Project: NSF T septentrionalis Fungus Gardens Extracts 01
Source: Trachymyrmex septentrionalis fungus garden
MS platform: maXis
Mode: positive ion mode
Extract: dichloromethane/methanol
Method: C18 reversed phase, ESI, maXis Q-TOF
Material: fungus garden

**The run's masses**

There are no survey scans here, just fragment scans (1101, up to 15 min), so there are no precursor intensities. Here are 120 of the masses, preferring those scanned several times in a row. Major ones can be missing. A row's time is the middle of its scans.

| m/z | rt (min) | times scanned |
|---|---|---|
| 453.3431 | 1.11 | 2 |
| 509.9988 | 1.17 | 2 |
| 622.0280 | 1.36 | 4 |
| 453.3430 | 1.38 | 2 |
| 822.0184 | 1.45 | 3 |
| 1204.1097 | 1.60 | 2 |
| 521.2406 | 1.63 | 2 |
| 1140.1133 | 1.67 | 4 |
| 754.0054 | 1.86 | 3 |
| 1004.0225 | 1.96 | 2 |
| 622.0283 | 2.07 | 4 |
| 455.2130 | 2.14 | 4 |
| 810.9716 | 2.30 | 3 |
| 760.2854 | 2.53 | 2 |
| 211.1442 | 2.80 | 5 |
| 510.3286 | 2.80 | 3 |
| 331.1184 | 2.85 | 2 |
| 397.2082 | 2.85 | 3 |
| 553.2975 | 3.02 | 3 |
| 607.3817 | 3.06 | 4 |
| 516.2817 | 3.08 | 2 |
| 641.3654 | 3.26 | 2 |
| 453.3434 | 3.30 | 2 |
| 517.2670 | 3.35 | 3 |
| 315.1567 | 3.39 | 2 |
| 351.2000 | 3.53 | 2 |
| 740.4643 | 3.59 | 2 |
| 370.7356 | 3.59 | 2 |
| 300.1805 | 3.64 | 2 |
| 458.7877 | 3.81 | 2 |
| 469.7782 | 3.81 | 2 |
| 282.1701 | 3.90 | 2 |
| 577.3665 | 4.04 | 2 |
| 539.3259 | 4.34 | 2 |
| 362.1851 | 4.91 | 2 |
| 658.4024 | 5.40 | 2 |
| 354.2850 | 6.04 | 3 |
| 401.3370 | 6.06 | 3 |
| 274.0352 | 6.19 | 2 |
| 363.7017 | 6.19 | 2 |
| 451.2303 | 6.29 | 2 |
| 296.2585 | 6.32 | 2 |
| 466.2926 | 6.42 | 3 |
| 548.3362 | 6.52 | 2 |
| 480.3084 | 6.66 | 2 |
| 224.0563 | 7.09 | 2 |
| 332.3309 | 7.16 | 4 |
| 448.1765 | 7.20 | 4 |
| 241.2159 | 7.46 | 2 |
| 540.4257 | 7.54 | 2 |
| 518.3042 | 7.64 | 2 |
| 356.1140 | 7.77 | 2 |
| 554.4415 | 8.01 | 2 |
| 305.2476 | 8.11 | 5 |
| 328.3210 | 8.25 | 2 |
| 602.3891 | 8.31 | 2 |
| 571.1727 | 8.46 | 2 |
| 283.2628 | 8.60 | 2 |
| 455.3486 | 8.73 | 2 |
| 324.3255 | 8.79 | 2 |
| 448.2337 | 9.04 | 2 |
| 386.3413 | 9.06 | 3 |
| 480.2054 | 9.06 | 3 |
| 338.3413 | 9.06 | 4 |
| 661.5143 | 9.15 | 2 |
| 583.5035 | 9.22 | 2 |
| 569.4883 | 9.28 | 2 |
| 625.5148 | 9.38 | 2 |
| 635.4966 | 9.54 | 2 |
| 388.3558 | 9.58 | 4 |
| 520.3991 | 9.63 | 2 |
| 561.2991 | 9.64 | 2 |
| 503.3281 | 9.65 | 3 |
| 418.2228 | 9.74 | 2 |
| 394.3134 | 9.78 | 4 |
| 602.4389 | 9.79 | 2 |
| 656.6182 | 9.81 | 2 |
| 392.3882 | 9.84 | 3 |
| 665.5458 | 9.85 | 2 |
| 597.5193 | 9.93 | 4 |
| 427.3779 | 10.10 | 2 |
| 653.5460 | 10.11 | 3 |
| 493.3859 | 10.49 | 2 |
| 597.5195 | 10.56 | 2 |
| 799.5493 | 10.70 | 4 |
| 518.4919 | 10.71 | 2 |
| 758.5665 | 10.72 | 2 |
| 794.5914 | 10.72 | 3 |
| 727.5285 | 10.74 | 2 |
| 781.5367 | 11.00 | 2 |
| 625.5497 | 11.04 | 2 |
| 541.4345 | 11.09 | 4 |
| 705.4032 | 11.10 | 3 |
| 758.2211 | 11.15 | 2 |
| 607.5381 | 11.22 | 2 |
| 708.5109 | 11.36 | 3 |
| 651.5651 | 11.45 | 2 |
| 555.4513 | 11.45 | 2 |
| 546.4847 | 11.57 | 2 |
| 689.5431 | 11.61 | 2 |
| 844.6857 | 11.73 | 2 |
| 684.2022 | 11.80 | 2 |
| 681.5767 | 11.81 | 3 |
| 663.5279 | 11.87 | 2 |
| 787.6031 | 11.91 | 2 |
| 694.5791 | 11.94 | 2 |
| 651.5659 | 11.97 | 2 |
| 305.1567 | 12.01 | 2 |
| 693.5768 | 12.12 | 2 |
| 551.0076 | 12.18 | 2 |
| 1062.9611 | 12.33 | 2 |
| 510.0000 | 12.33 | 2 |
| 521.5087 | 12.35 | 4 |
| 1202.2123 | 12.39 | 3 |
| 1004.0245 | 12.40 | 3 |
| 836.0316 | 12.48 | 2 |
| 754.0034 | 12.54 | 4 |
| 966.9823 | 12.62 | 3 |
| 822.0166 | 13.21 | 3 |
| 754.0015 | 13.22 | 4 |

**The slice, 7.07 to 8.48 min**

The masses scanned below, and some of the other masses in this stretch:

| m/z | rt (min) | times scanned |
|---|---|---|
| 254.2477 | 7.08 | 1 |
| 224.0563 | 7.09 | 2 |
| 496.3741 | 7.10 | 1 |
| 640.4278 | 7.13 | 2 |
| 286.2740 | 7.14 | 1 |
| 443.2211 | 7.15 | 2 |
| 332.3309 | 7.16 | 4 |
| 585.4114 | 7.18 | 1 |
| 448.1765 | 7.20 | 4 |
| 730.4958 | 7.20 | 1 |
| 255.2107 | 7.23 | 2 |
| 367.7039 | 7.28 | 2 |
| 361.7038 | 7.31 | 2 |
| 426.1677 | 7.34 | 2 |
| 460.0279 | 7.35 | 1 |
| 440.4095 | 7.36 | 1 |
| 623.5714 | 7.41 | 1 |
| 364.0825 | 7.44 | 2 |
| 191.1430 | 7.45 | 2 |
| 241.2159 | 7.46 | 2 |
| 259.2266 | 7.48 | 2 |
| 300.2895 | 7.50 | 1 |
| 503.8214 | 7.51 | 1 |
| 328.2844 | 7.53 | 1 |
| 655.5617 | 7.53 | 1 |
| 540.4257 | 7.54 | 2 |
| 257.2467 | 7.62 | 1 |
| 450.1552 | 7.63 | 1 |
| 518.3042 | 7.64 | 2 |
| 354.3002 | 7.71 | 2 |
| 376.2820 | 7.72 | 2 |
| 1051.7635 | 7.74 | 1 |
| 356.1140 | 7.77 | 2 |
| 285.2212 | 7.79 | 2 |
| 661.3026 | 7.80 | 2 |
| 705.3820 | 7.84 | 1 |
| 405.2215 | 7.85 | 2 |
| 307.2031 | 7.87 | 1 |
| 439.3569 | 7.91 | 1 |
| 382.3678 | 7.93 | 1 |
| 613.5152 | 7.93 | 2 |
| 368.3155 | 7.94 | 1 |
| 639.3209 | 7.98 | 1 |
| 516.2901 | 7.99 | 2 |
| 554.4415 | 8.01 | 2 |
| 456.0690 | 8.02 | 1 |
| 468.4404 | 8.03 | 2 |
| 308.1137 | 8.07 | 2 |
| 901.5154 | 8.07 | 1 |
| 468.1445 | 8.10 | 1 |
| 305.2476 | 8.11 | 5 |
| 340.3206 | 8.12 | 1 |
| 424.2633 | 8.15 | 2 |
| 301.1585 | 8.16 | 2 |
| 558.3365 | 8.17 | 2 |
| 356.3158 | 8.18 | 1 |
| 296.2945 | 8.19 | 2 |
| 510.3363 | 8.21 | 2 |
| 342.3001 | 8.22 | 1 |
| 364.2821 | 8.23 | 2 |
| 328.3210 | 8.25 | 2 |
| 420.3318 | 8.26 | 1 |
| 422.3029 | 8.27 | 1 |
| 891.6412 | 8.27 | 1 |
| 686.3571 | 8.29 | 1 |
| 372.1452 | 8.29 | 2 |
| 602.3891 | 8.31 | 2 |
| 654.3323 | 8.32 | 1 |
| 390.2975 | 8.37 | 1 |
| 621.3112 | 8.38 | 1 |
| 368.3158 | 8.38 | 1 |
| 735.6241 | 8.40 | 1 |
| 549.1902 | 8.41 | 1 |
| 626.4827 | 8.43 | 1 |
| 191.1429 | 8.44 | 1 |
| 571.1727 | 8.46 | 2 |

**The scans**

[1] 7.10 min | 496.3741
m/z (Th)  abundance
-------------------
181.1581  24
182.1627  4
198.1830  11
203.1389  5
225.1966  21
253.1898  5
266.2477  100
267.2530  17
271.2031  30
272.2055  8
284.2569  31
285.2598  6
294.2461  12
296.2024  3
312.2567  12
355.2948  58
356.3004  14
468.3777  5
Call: Ion C27H50N3O5+, likely [M+H]+ of C27H49N3O5; structure open. Class: Peptidomimetics.
Peak assignments:
  468.3777: C26H50N3O4+ loss of CO
  355.2948: C20H39N2O3+
  284.2569: C17H34NO2+
  271.2031: C17H25N3+•
  266.2477: C17H32NO+
  253.1898: C14H25N2O2+
  225.1966: C13H25N2O+
  203.1389: C9H19N2O3+
  181.1581: C12H21O+

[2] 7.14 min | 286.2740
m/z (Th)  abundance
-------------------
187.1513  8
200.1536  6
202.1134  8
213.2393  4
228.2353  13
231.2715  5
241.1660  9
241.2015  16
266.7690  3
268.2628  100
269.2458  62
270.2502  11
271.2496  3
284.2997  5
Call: The ion is C17H36NO2+.

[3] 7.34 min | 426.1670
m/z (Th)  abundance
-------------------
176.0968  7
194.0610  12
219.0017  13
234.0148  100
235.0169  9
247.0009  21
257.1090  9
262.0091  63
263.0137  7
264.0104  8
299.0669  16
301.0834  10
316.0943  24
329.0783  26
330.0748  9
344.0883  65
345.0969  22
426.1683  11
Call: Ranked ion formulas (unconfirmed): C17H29N3NaO6S+ 0.09. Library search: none.

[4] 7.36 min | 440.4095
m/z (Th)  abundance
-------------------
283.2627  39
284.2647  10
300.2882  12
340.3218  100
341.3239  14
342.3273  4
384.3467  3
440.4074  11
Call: Ion C27H54NO3+, likely [M+H]+ of C27H53NO3; structure open. Class: Fatty Acyls.
Candidates for C27H53NO3 [M+H]+, with the chance of each:
  CCCCCCCCCCCCCCCC(=O)OCCN1C(C)(C)CC(O)CC1(C)C (in silico) 0.21
  other 0.79
Peak assignments:
  440.4074: precursor
  340.3218: C21H42NO2+
  300.2882: C18H38NO2+
  283.2627: C18H35O2+

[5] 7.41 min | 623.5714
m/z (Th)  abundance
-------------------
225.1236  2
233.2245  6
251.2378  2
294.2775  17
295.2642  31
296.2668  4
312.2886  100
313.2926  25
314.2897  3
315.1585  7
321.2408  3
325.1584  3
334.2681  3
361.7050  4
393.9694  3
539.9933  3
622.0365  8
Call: The ion is C38H75N2O4+.
Peak assignments:
  312.2886: C19H38NO2+
  295.2642: C19H35O2+
  294.2775: C19H36NO+

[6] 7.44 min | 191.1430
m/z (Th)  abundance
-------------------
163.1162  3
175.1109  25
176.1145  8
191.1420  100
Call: The ion is C13H19O+.
Peak assignments:
  191.1420: precursor
  175.1109: C12H15O+ loss of CH4

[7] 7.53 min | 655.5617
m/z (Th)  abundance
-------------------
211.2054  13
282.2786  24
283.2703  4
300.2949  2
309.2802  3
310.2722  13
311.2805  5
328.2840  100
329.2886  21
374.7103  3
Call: The ion is C38H75N2O6+.
Peak assignments:
  328.2840: C19H38NO3+
  282.2786: C18H36NO+
  211.2054: C14H27O+

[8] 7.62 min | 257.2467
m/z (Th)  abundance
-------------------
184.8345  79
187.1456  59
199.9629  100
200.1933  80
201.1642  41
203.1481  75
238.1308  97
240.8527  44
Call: Best ion formula, uncertain: C16H33O2+.

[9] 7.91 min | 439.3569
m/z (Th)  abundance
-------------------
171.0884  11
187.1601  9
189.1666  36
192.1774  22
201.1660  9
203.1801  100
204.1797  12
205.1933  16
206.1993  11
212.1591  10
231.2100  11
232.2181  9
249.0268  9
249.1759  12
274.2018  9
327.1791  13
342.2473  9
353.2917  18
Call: The ion is C30H47O2+. Some main peaks are unassigned, so the spectrum may be mixed.

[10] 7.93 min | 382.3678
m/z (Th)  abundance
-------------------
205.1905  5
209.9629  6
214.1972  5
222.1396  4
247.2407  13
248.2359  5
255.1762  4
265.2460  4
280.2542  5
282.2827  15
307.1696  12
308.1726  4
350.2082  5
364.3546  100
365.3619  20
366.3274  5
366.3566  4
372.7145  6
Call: Best ion formula, uncertain: C24H48NO2+.

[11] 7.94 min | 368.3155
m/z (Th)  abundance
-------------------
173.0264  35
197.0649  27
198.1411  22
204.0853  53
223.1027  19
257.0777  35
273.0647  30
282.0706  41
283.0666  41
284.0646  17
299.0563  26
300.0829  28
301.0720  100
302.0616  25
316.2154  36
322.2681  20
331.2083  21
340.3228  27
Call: The ion is C22H42NO3+. A better scan would help confirm this. Some main peaks are unassigned, so the spectrum may be mixed.

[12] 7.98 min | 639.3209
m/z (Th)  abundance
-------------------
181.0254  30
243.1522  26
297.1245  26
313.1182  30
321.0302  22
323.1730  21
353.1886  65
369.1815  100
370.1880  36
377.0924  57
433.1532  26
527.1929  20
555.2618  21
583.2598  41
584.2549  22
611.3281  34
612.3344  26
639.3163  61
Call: Losses from the precursor: CO to 611.3281, C4H8 to 583.2598. Formula: undetermined. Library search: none.

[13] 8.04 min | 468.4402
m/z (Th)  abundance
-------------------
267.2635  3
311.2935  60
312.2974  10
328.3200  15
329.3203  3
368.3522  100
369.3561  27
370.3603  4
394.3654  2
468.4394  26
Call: [M+H]+ of C29H57NO3; a weak lead is CCCCCCCCCCCCCCCCCC(=O)OCCN1C(C)(C)CC(O)CC1(C)C or something close to it. Class: Fatty Acyls.
Peak assignments:
  468.4394: precursor
  368.3522: C23H46NO2+
  328.3200: C20H42NO2+
  311.2935: C20H39O2+

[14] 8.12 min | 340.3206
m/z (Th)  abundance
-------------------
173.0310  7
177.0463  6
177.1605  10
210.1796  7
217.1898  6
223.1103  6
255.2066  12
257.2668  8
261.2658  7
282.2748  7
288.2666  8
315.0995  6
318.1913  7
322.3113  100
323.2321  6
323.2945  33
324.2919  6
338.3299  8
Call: The ion is C21H42NO2+.
Peak assignments:
  323.2945: C21H39O2+ loss of NH3
  322.3113: C21H40NO+ loss of H2O

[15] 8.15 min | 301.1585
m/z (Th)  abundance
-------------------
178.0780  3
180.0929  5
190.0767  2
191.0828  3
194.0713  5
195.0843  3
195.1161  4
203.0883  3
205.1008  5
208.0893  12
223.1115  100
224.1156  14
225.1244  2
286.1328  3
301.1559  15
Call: Losses from the precursor: C6H6 to 223.1115. Ranked ion formulas (unconfirmed): C22H21O+ 0.85. If C22H21O+: assigned ions: 223.1115 C16H15O+, 205.1008 C16H13+, 195.1161 C15H15+. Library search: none.

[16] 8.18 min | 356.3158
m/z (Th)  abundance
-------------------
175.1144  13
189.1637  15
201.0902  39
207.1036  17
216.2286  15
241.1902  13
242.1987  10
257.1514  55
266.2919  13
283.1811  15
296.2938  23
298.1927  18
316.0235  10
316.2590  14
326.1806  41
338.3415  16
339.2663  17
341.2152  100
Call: Best ion formula, uncertain: C21H42NO3+. Some main peaks are unassigned, so the spectrum may be mixed.

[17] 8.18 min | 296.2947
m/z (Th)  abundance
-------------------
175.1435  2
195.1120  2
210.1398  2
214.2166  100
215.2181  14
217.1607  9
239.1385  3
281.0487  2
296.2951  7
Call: Ion C19H38NO+, likely [M+H]+ of C19H37NO; structure open. A better scan would help confirm this.
Peak assignments:
  296.2951: precursor
  214.2166: C13H28NO+ loss of C6H10

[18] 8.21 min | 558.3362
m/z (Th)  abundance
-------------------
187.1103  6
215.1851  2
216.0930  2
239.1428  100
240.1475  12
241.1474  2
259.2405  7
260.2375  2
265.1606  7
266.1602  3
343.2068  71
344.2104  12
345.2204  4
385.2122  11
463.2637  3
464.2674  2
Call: Best ion formula, uncertain: C39H44NO2+.
Peak assignments:
  343.2068: C25H27O+
  259.2405: C19H31+
  239.1428: C17H19O+

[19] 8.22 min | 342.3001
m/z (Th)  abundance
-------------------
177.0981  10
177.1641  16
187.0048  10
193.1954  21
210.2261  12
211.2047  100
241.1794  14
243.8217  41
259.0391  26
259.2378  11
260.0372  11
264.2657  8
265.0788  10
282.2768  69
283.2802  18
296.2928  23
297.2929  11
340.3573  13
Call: The ion is C20H40NO3+.

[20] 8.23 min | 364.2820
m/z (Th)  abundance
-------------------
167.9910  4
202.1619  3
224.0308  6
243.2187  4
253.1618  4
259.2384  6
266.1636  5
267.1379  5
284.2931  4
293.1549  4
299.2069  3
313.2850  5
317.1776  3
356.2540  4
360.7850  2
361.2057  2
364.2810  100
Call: Best ion formula, uncertain: C20H39NNaO3+. Another ion of the same compound would help confirm this.

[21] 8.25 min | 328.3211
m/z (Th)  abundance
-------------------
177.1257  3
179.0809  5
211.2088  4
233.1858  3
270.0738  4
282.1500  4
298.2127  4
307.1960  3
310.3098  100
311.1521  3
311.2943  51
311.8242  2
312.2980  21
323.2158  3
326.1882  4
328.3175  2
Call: The ion is C20H42NO2+. A better scan would help confirm this.
Peak assignments:
  328.3175: precursor
  311.2943: C20H39O2+ loss of NH3
  310.3098: C20H40NO+ loss of H2O

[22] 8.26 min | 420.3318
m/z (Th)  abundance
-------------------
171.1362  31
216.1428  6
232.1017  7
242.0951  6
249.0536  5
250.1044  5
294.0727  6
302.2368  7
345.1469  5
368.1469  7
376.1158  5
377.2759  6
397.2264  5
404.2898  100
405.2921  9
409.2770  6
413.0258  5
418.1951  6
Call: Best ion formula, uncertain: C22H46NO6+. A better scan would help confirm this. Some main peaks are unassigned, so the spectrum may be mixed.

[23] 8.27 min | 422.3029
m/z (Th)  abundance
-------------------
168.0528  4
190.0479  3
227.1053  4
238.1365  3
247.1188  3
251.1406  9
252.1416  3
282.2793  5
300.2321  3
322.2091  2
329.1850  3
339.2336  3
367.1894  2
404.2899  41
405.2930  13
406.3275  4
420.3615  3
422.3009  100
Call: Best ion formula, uncertain: C21H45NO5P+.

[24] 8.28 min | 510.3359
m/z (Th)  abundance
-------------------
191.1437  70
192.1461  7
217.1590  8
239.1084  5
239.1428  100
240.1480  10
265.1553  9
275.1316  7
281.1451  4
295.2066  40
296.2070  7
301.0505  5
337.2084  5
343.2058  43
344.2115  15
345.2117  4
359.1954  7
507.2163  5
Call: Ion C35H44NO2+, likely [M+NH4]+ of C35H40O2; structure open.
Peak assignments:
  343.2058: C25H27O+
  295.2066: C21H27O+
  239.1428: C17H19O+
  217.1590: C15H21O+
  191.1437: C13H19O+

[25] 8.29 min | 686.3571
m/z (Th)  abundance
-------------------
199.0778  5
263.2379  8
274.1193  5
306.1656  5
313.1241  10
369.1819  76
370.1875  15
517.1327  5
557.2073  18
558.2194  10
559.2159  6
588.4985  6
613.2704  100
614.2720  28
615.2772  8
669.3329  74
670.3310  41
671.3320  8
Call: Ion C34H58NO9P2+, likely [M+NH4]+ of C34H54O9P2; structure open. A better scan would help confirm this.
Peak assignments:
  669.3329: C34H55O9P2+ loss of NH3
  613.2704: C30H47O9P2+ loss of C4H11N
  557.2073: C26H39O9P2+
  369.1819: C19H30O5P+
  274.1193: C12H21NO4P+
  263.2379: C18H31O+

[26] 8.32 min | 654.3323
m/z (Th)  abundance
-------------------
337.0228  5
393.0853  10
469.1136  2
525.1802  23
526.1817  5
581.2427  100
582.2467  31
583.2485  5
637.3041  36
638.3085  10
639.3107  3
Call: Best ion formula, uncertain: C33H54NO8P2+. This spectrum alone may not be enough to confirm it.
Candidates for C33H50O8P2 [M+NH4]+, with the chance of each:
  CC(C)(C)c1ccc(OP2(=O)OCC3(CO2)COP(=O)(Oc2ccc(C(C)(C)C)cc2C(C)(C)C)OC3)c(C(C)(C)C)c1 0.25
  other 0.75
Peak assignments:
  637.3041: C33H51O8P2+ loss of NH3
  581.2427: C29H43O8P2+ loss of C4H11N
  525.1802: C25H35O8P2+
  393.0853: C15H23O8P2+
  337.0228: C11H15O8P2+

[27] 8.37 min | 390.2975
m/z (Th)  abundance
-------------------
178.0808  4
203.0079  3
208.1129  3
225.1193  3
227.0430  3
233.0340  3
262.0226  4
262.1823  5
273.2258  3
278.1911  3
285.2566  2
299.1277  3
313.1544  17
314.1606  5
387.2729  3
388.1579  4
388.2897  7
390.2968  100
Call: Best ion formula, uncertain: C22H41NNaO3+. Another ion of the same compound would help confirm this.

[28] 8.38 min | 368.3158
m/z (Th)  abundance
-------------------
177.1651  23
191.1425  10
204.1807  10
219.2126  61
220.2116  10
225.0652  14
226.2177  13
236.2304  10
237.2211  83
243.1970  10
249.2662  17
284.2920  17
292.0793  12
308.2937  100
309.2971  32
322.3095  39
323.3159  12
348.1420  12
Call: The ion is C22H42NO3+.

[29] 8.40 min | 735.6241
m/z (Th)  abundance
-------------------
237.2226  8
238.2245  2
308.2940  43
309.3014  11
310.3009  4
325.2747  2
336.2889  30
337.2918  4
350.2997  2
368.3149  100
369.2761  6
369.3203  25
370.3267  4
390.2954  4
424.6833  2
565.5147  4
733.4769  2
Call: The ion is C44H83N2O6+. Class: Carboxylic acids and derivatives.
Peak assignments:
  369.2761: C20H37N2O4+
  368.3149: C22H42NO3+
  336.2889: C21H38NO2+
  308.2940: C20H38NO+

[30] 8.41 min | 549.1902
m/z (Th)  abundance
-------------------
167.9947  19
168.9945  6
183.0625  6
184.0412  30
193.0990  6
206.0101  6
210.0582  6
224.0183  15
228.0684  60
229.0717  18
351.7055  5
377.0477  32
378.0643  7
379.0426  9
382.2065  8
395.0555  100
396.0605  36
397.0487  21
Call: Best ion formula, uncertain: C27H37N2O4S3+.

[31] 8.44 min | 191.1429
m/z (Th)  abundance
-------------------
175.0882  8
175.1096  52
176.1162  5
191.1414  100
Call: Ion C13H19O+, likely [M+H]+ of C13H18O; structure open.

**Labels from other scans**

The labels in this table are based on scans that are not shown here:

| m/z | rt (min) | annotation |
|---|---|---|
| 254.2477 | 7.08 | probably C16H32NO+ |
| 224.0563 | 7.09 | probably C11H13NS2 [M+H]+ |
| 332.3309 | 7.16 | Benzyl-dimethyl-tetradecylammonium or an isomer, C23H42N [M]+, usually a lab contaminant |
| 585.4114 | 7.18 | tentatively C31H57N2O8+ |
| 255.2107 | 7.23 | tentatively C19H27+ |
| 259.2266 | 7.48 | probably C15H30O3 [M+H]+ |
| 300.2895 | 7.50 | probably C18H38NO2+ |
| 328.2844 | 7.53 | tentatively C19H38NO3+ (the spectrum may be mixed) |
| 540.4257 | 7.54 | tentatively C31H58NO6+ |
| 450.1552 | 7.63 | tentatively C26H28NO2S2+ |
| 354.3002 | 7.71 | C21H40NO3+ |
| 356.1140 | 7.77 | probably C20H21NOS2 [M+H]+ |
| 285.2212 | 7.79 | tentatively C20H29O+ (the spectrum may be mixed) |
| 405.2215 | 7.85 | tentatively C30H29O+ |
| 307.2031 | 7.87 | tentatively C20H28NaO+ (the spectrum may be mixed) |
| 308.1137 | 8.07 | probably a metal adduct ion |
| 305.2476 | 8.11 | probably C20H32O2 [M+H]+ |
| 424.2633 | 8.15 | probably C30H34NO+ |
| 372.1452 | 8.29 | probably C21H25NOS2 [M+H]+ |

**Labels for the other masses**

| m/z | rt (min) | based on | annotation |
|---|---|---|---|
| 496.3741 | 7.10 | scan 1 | probably C27H49N3O5 [M+H]+ |
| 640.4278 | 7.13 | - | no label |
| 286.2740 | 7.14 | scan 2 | probably C17H36NO2+ |
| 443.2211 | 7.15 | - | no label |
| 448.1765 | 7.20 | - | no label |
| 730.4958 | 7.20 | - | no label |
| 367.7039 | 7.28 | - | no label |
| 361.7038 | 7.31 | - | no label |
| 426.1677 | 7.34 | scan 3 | no label |
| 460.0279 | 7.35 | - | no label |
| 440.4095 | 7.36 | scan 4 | probably C27H53NO3 [M+H]+ |
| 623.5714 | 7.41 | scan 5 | C38H75N2O4+ |
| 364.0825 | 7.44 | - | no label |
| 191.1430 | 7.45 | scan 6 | C13H19O+ |
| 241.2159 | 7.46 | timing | probably [M+H-H2O]+ of the molecule that gives 259.2266 (C15H30O3) |
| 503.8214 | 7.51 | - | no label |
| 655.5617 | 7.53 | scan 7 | C38H75N2O6+ |
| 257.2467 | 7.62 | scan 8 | tentatively C16H33O2+ |
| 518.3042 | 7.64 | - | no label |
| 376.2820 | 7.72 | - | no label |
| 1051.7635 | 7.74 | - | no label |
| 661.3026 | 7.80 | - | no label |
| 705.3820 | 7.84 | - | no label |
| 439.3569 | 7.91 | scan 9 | probably C30H47O2+ (the spectrum may be mixed) |
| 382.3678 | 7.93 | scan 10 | tentatively C24H48NO2+ |
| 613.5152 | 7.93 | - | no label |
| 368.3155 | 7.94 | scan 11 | probably C22H42NO3+ (the spectrum may be mixed) |
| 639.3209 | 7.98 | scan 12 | no label |
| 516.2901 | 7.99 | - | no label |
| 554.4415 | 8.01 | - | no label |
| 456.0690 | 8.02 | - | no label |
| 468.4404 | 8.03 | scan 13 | tentatively CCCCCCCCCCCCCCCCCC(=O)OCCN1C(C)(C)CC(O)CC1(C)C or an isomer, C29H57NO3 [M+H]+, usually a lab contaminant |
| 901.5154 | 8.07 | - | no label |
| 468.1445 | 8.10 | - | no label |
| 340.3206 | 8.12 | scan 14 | C21H42NO2+ |
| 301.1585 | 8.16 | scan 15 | no label |
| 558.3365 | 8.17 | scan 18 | tentatively C39H44NO2+ |
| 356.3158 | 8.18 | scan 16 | tentatively C21H42NO3+ (the spectrum may be mixed) |
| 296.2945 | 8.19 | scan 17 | probably C19H37NO [M+H]+ |
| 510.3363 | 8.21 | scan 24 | probably C35H40O2 [M+NH4]+ |
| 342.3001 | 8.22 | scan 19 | probably C20H40NO3+ |
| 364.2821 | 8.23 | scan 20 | tentatively C20H39NNaO3+ |
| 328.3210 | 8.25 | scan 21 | probably C20H42NO2+ |
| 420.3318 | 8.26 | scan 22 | tentatively C22H46NO6+ (the spectrum may be mixed) |
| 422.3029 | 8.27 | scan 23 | tentatively C21H45NO5P+ |
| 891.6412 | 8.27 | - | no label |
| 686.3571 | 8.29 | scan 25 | probably C34H54O9P2 [M+NH4]+ |
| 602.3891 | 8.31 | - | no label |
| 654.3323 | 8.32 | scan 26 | tentatively C33H54NO8P2+ |
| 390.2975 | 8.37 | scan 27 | tentatively C22H41NNaO3+ |
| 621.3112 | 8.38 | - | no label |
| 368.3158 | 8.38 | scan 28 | probably C22H42NO3+ |
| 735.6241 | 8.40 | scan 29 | C44H83N2O6+ |
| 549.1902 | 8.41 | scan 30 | tentatively C27H37N2O4S3+ |
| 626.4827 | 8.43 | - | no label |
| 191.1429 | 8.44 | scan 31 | probably C13H18O [M+H]+ |
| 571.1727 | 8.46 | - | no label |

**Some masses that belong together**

- At 7.48 min, 2 masses probably come from one molecule, C15H30O3: 259.2266 [M+H]+ and 241.2159 [M+H-H2O]+.